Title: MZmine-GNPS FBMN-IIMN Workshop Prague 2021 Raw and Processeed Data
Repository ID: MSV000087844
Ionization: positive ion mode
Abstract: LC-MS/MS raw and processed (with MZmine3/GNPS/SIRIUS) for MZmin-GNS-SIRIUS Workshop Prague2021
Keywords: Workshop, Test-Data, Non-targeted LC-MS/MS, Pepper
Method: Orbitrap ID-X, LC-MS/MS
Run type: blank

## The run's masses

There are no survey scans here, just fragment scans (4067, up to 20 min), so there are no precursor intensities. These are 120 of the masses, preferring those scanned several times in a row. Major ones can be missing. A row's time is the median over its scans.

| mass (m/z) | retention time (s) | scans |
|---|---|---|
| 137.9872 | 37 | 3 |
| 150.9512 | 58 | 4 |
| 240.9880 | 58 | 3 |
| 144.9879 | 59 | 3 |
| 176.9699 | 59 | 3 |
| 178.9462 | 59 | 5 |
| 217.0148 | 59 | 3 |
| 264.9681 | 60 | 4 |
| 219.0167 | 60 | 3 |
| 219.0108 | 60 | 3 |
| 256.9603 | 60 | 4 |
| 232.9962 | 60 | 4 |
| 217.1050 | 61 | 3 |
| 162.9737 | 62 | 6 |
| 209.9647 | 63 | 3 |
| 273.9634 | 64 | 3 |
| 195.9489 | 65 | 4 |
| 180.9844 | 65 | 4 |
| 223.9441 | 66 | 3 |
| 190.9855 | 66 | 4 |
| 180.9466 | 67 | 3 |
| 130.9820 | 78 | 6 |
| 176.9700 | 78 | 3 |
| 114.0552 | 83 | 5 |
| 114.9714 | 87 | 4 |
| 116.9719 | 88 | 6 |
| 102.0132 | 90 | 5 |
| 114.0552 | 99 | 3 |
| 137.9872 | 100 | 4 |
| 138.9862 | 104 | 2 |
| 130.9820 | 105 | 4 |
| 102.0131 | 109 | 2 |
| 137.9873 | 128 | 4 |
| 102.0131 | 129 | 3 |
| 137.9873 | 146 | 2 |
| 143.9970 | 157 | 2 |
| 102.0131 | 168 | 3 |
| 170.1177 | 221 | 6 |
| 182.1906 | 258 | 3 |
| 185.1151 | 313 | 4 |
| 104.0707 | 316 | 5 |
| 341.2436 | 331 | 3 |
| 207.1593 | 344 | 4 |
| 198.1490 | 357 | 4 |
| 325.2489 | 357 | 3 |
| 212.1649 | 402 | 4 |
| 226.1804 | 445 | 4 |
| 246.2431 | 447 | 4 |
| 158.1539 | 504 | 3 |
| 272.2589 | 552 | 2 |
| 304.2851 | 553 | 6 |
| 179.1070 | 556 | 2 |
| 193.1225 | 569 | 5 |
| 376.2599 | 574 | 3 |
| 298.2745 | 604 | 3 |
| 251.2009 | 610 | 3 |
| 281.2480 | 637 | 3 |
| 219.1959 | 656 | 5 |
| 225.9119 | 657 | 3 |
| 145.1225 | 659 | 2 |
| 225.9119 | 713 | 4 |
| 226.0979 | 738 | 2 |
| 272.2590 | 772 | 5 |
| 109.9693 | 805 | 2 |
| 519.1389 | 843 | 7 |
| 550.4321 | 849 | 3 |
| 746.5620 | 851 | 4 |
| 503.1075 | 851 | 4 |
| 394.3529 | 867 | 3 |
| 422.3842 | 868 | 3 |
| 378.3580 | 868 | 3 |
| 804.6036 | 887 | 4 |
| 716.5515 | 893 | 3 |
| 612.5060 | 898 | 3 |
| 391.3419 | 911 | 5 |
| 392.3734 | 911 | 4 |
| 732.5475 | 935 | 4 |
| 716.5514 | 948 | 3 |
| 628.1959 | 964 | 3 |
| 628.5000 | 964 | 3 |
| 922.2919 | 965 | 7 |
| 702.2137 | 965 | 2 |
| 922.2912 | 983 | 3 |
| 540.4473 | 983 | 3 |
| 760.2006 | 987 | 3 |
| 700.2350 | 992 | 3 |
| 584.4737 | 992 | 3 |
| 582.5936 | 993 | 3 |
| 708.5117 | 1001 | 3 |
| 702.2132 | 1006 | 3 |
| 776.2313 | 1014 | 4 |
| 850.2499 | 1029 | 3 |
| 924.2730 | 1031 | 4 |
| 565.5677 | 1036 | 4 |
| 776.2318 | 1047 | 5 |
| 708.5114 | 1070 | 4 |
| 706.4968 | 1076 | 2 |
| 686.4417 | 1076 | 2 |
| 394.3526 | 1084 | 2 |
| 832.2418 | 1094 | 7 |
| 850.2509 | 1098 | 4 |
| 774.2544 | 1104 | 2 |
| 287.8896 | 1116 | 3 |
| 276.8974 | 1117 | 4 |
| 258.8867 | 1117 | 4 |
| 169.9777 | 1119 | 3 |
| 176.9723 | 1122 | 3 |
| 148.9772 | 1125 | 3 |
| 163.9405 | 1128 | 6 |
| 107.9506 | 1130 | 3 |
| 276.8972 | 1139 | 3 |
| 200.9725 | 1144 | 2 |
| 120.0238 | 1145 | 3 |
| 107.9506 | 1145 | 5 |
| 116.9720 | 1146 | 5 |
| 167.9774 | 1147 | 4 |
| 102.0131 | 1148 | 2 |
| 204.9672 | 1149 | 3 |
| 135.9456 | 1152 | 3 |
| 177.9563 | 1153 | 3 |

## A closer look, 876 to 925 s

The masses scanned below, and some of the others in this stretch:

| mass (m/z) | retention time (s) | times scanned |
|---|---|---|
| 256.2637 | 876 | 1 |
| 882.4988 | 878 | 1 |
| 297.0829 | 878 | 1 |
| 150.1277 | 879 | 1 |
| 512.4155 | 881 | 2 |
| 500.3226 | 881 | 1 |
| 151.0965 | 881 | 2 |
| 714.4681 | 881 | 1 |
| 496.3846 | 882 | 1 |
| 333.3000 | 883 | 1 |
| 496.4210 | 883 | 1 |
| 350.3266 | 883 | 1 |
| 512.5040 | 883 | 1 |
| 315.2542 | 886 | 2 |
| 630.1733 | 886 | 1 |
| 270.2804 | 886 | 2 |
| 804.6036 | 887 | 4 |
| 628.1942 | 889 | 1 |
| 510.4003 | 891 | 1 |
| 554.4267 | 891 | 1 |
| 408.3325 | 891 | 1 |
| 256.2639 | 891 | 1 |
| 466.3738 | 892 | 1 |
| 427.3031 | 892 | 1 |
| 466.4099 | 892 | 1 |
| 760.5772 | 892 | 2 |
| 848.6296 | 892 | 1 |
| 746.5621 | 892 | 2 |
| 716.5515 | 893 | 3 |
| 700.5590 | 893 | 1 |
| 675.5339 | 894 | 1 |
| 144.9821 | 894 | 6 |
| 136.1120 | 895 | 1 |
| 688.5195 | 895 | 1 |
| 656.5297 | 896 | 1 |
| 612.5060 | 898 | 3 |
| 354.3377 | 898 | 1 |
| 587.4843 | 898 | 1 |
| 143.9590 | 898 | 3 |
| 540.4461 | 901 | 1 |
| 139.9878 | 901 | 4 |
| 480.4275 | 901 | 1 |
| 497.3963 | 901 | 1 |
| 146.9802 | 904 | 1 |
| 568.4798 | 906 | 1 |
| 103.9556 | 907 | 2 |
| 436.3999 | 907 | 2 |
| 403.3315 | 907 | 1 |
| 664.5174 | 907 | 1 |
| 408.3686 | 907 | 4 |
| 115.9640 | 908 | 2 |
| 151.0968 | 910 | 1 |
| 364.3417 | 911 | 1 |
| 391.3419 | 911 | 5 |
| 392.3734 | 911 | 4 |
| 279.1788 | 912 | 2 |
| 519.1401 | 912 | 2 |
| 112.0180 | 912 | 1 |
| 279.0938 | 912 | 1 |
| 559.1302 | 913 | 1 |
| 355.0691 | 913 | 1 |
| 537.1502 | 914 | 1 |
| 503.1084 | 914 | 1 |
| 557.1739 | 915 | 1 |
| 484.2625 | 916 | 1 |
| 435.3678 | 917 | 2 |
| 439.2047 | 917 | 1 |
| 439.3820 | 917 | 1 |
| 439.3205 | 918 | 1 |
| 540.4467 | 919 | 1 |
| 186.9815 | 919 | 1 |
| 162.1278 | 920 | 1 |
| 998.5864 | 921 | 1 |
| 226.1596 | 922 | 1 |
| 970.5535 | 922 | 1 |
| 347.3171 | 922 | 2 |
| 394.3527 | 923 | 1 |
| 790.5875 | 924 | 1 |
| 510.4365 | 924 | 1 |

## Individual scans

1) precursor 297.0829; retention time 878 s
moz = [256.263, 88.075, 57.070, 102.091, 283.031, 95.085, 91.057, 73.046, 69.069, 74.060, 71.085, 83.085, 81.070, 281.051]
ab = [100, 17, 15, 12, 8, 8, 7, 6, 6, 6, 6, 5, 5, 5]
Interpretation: No formula scored well. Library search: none.

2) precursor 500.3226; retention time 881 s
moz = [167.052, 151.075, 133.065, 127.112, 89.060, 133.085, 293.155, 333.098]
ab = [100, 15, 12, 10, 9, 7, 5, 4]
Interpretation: No formula scored well. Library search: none.

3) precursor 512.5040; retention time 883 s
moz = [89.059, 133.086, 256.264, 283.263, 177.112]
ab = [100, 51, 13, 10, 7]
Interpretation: No formula scored well. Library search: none.

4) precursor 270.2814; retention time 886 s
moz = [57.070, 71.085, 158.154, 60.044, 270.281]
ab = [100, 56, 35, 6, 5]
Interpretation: No formula scored well. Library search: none.

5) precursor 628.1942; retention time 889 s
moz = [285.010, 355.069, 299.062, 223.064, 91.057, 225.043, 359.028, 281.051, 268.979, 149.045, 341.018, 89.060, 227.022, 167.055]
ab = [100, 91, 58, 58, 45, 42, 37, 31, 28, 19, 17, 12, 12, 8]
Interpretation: No formula scored well. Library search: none.

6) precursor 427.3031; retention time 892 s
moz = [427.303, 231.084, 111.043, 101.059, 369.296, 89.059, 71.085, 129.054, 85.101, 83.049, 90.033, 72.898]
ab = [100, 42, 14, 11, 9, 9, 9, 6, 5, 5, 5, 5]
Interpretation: Tentative composition C22H44NaO6+.
Fragment ions: 71.085 C5H11+; 83.049 C5H7O+; 85.101 C6H13+; 101.059 C5H9O2+; 111.043 C6H7O2+; 129.054 C6H9O3+; 231.084 C8H16NaO6+; 369.296 C20H42NaO4+; 427.303 C22H44NaO6+ (precursor)

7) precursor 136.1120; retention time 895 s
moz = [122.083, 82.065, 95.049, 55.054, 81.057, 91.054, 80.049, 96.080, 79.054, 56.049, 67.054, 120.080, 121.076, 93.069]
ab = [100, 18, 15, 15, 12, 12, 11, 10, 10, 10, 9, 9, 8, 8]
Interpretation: Tentative composition C9H14N+. Much of the strong signal is not assigned to this ion.

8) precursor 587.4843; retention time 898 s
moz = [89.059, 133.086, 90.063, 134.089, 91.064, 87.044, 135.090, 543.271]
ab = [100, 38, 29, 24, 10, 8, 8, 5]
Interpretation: No formula scored well. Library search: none.

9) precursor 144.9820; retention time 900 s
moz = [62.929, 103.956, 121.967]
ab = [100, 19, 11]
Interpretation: Reads as inorganic or metal-containing ion.

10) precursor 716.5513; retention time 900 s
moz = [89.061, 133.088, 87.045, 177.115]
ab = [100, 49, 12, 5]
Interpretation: Tentative composition C36H78NO12+. A better scan would help confirm this.

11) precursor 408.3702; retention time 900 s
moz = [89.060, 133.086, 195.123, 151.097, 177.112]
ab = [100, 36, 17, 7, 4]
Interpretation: C22H50NO5+; most likely C22H46O5 as [M+NH4]+. No structure assigned.
Fragment ions: 151.097 C6H15O4+; 195.123 C8H19O5+
Chance of each structure for C22H46O5 [M+NH4]+: 2-[2-[2-(2-tetradecoxyethoxy)ethoxy]ethoxy]ethanol, CCCCCCCCCCCCCCOCCOCCOCCOCCO, p=0.58; other, p=0.42

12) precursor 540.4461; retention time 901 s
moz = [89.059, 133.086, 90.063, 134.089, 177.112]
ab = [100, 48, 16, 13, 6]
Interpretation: C28H62NO8+; most likely C28H58O8 as [M+NH4]+. No structure assigned. Likely class: Organooxygen compounds.
Chance of each structure for C28H58O8 [M+NH4]+: CCCCCCCCCCCCCCOCCOCCOCCOCCOCCOCCOCCO, p=0.27; CCCCCCCCCCCCC(C)OCCOCCOCCOCCOCCOCCOCCO (in silico), p=0.08; other, p=0.65

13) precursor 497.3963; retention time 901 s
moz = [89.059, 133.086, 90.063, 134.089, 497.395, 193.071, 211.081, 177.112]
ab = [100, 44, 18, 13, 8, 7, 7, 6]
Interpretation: No formula scored well. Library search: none.

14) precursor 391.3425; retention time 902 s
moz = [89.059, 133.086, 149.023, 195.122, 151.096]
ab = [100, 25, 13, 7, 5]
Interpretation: [M+H]+ of C22H46O5; probably 2-[2-[2-(2-tetradecoxyethoxy)ethoxy]ethoxy]ethanol, CCCCCCCCCCCCCCOCCOCCOCCOCCO or a near isomer.
Fragment ions: 151.096 C6H15O4+; 195.122 C8H19O5+

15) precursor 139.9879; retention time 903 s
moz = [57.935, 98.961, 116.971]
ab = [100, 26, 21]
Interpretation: Reads as inorganic or metal-containing ion.

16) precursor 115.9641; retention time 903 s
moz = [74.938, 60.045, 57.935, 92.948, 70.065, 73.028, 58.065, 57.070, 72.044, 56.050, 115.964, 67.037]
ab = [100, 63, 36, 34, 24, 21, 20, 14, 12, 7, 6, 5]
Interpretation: Likely nickel adduct ion: NiC2H4NO+.

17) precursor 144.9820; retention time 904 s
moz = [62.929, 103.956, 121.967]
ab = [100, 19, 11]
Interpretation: Reads as inorganic or metal-containing ion.

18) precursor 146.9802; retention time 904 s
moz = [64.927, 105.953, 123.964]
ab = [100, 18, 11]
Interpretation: Reads as inorganic or metal-containing ion.

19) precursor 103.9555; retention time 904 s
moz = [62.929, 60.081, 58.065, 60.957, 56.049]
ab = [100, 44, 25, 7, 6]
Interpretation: No formula scored well. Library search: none.

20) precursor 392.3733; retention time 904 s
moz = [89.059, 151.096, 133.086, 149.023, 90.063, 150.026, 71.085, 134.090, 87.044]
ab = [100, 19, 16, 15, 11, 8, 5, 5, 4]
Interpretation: Tentatively 2-[2-(2-hexadecoxyethoxy)ethoxy]ethanol, CCCCCCCCCCCCCCCCOCCOCCOCCO or a related isomer (C22H46O4, [M+NH4]+).
Fragment ions: 71.085 C5H11+; 87.044 C4H7O2+; 151.096 C6H15O4+

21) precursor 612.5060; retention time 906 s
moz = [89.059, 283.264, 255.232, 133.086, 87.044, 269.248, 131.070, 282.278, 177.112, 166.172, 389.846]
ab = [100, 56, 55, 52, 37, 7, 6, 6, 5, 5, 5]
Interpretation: C32H70NO9+; most likely C32H66O9 as [M+NH4]+. No structure assigned. Likely class: Organooxygen compounds.
Fragment ions: 87.044 C4H7O2+; 131.070 C6H11O3+; 255.232 C16H31O2+; 269.248 C17H33O2+; 282.278 C18H36NO+; 283.264 C18H35O2+
Chance of each structure for C32H66O9 [M+NH4]+: CCCCCCCCCCCCCCCCOCCOCCOCCOCCOCCOCCOCCOCCO, p=0.44; other, p=0.56

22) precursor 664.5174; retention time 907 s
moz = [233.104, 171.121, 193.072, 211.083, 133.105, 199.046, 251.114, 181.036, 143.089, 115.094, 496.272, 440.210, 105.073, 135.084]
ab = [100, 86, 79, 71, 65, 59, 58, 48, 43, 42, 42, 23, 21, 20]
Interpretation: No formula scored well. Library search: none.

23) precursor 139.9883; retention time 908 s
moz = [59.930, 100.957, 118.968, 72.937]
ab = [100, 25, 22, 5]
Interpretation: Reads as inorganic or metal-containing ion.

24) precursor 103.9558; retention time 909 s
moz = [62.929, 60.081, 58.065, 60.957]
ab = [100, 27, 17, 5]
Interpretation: No formula scored well. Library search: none.

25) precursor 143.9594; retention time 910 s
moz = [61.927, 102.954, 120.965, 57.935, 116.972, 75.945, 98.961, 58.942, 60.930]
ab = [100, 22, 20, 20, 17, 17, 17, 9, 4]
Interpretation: Reads as inorganic or metal-containing ion.

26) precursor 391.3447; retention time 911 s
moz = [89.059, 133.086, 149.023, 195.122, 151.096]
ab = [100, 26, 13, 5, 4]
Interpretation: [M+H]+ of C22H46O5; probably 2-[2-[2-(2-tetradecoxyethoxy)ethoxy]ethoxy]ethanol, CCCCCCCCCCCCCCOCCOCCOCCOCCO or a near isomer. Likely class: Organooxygen compounds.
Fragment ions: 151.096 C6H15O4+; 195.122 C8H19O5+

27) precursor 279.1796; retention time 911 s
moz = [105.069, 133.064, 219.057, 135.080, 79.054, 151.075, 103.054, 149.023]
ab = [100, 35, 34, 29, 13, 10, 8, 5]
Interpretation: No formula scored well. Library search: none.

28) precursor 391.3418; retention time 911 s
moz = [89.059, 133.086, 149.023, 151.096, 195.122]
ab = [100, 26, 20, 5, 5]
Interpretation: [M+H]+ of C22H46O5; probably 2-[2-[2-(2-tetradecoxyethoxy)ethoxy]ethoxy]ethanol, CCCCCCCCCCCCCCOCCOCCOCCOCCO or a near isomer. Likely class: Organooxygen compounds.
Fragment ions: 151.096 C6H15O4+; 195.122 C8H19O5+

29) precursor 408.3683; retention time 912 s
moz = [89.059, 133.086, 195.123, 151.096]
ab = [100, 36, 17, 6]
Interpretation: C22H50NO5+; most likely C22H46O5 as [M+NH4]+. No structure assigned. Likely class: Organooxygen compounds.
Fragment ions: 151.096 C6H15O4+; 195.123 C8H19O5+
Chance of each structure for C22H46O5 [M+NH4]+: 2-[2-[2-(2-tetradecoxyethoxy)ethoxy]ethoxy]ethanol, CCCCCCCCCCCCCCOCCOCCOCCOCCO, p=0.58; other, p=0.42

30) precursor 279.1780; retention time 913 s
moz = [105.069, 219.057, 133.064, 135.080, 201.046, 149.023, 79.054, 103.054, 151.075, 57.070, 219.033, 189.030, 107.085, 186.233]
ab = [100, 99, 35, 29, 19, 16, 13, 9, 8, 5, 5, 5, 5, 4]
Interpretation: No formula scored well. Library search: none.

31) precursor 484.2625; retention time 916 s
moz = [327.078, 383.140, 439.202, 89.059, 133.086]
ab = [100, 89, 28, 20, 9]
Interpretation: Precursor loses C2H7N to 439.202. Formula candidates: C28H39NO4P+, score 0.45. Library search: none.

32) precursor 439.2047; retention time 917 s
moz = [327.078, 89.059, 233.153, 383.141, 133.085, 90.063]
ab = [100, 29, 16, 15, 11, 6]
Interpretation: C26H32O4P+; most likely C26H31O4P as [M+H]+. No structure assigned.
Fragment ions: 327.078 C18H16O4P+; 383.141 C22H24O4P+
Chance of each structure for C26H31O4P [M+H]+: bis(2-tert-butylphenyl) phenyl phosphate, CC(C)(C)c1ccccc1OP(=O)(Oc1ccccc1)Oc1ccccc1C(C)(C)C, p=0.29; 2,6-ditert-butyl-4-diphenoxyphosphorylphenol, CC(C)(C)c1cc(P(=O)(Oc2ccccc2)Oc2ccccc2)cc(C(C)(C)C)c1O, p=0.21; bis(4-tert-butylphenyl) phenyl phosphate, CC(C)(C)c1ccc(OP(=O)(Oc2ccccc2)Oc2ccc(C(C)(C)C)cc2)cc1, p=0.08; (2,4-ditert-butylphenyl) diphenyl phosphate, CC(C)(C)c1ccc(OP(=O)(Oc2ccccc2)Oc2ccccc2)c(C(C)(C)C)c1, p=0.06; other, p=0.36

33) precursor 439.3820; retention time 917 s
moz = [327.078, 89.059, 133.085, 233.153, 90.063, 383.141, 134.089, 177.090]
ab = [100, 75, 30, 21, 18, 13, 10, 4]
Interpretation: No formula scored well. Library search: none.

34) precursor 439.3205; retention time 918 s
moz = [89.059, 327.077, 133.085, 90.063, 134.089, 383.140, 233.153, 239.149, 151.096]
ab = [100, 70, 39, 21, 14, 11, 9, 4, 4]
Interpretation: No formula scored well. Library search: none.

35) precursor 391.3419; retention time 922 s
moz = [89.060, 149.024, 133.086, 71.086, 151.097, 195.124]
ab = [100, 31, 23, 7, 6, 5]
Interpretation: The ion is C22H47O5+. Another ion of the same compound would help confirm this.
Fragment ions: 71.086 C5H11+

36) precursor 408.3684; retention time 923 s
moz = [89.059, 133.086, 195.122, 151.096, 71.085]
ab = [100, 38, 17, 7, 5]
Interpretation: C22H50NO5+; most likely C22H46O5 as [M+NH4]+. No structure assigned. Likely class: Organooxygen compounds.
Fragment ions: 71.085 C5H11+; 151.096 C6H15O4+; 195.122 C8H19O5+
Chance of each structure for C22H46O5 [M+NH4]+: 2-[2-[2-(2-tetradecoxyethoxy)ethoxy]ethoxy]ethanol, CCCCCCCCCCCCCCOCCOCCOCCOCCO, p=0.58; other, p=0.42

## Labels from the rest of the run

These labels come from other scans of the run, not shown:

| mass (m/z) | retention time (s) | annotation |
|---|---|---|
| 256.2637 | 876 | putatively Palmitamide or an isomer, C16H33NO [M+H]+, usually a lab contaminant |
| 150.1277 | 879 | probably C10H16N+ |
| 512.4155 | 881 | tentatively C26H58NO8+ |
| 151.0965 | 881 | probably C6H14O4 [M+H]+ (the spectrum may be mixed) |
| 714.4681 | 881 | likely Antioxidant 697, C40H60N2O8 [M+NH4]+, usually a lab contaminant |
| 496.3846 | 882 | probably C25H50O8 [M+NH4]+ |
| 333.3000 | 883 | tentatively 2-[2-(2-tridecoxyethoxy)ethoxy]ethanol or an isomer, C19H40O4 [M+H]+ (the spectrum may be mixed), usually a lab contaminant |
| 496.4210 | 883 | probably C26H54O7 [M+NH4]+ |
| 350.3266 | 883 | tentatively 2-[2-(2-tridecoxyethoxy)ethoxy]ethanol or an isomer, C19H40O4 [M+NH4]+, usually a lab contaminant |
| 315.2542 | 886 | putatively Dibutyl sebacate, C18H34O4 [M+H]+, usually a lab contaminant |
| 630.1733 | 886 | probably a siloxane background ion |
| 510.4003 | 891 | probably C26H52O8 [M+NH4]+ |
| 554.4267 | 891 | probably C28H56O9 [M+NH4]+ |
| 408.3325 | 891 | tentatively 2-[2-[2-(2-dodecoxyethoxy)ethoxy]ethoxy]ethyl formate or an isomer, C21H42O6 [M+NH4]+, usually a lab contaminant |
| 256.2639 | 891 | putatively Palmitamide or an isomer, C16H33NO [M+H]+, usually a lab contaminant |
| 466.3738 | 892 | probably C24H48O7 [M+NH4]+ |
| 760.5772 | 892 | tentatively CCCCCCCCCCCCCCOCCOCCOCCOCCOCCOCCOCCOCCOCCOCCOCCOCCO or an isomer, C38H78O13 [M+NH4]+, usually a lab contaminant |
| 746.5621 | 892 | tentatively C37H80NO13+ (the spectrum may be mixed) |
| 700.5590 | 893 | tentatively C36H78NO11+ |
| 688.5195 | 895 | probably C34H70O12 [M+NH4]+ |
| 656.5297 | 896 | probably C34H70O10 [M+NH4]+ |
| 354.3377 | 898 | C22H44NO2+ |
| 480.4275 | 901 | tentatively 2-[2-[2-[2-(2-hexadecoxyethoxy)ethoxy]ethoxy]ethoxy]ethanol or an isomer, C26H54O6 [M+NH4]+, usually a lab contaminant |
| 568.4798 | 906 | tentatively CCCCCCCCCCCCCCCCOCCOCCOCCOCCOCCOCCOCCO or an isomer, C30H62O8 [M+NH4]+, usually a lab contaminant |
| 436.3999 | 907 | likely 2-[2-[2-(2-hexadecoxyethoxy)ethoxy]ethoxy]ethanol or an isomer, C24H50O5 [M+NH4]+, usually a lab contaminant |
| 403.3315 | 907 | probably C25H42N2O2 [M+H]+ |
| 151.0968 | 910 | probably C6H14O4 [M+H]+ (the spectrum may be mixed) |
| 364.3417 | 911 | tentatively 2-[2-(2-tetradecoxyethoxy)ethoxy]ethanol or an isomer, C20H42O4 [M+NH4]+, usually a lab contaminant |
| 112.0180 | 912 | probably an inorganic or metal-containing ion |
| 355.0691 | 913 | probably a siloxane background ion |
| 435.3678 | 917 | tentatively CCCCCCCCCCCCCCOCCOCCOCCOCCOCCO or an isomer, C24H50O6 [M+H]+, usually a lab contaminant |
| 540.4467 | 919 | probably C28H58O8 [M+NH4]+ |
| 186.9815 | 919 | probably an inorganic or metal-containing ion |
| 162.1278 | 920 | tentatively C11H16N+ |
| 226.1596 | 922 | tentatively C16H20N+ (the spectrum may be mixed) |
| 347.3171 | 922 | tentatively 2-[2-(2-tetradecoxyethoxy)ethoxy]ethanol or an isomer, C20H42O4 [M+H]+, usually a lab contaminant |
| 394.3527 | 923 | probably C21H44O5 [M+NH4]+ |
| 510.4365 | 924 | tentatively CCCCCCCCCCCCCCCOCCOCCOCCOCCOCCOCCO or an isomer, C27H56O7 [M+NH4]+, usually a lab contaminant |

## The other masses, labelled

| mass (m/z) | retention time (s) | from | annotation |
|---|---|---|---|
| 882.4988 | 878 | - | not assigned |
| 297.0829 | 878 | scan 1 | not assigned |
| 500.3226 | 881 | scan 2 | not assigned |
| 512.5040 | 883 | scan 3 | not assigned |
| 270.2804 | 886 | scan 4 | not assigned |
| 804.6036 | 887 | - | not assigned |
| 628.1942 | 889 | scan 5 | not assigned |
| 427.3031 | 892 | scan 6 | tentatively C22H44NaO6+ |
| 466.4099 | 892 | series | likely a PEG-type polymer or detergent, in a series with steps of C2H4O |
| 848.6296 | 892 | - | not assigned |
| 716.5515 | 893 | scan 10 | tentatively C36H78NO12+ |
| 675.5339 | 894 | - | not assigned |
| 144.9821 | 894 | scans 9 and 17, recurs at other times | probably an inorganic or metal-containing ion (perhaps background, or a peak's tail) |
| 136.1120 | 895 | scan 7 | tentatively C9H14N+ (the spectrum may be mixed) |
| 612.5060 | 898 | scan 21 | probably C32H66O9 [M+NH4]+ |
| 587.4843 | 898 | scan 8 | not assigned |
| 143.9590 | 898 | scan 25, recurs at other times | probably an inorganic or metal-containing ion (perhaps background, or a peak's tail) |
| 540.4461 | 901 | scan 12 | probably C28H58O8 [M+NH4]+ |
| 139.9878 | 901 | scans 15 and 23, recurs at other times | probably an inorganic or metal-containing ion (perhaps background, or a peak's tail) |
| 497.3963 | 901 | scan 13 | not assigned |
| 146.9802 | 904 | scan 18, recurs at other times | probably an inorganic or metal-containing ion (perhaps background, or a peak's tail) |
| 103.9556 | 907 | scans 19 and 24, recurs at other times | not assigned (perhaps background, or a peak's tail) |
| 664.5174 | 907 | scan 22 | not assigned |
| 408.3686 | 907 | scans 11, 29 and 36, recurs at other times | probably C22H46O5 [M+NH4]+ (perhaps background, or a peak's tail) |
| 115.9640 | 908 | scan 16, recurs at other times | probably a nickel adduct ion (perhaps background, or a peak's tail) |
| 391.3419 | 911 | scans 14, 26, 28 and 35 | likely 2-[2-[2-(2-tetradecoxyethoxy)ethoxy]ethoxy]ethanol or an isomer, C22H46O5 [M+H]+, usually a lab contaminant |
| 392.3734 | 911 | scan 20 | tentatively 2-[2-(2-hexadecoxyethoxy)ethoxy]ethanol or an isomer, C22H46O4 [M+NH4]+, usually a lab contaminant |
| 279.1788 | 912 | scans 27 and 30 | not assigned |
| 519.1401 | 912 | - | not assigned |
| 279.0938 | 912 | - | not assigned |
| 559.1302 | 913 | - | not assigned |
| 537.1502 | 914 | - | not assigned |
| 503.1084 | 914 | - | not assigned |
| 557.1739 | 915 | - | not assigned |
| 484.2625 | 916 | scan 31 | not assigned |
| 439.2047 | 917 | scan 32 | probably C26H31O4P [M+H]+ |
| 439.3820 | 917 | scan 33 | not assigned |
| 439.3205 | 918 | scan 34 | not assigned |
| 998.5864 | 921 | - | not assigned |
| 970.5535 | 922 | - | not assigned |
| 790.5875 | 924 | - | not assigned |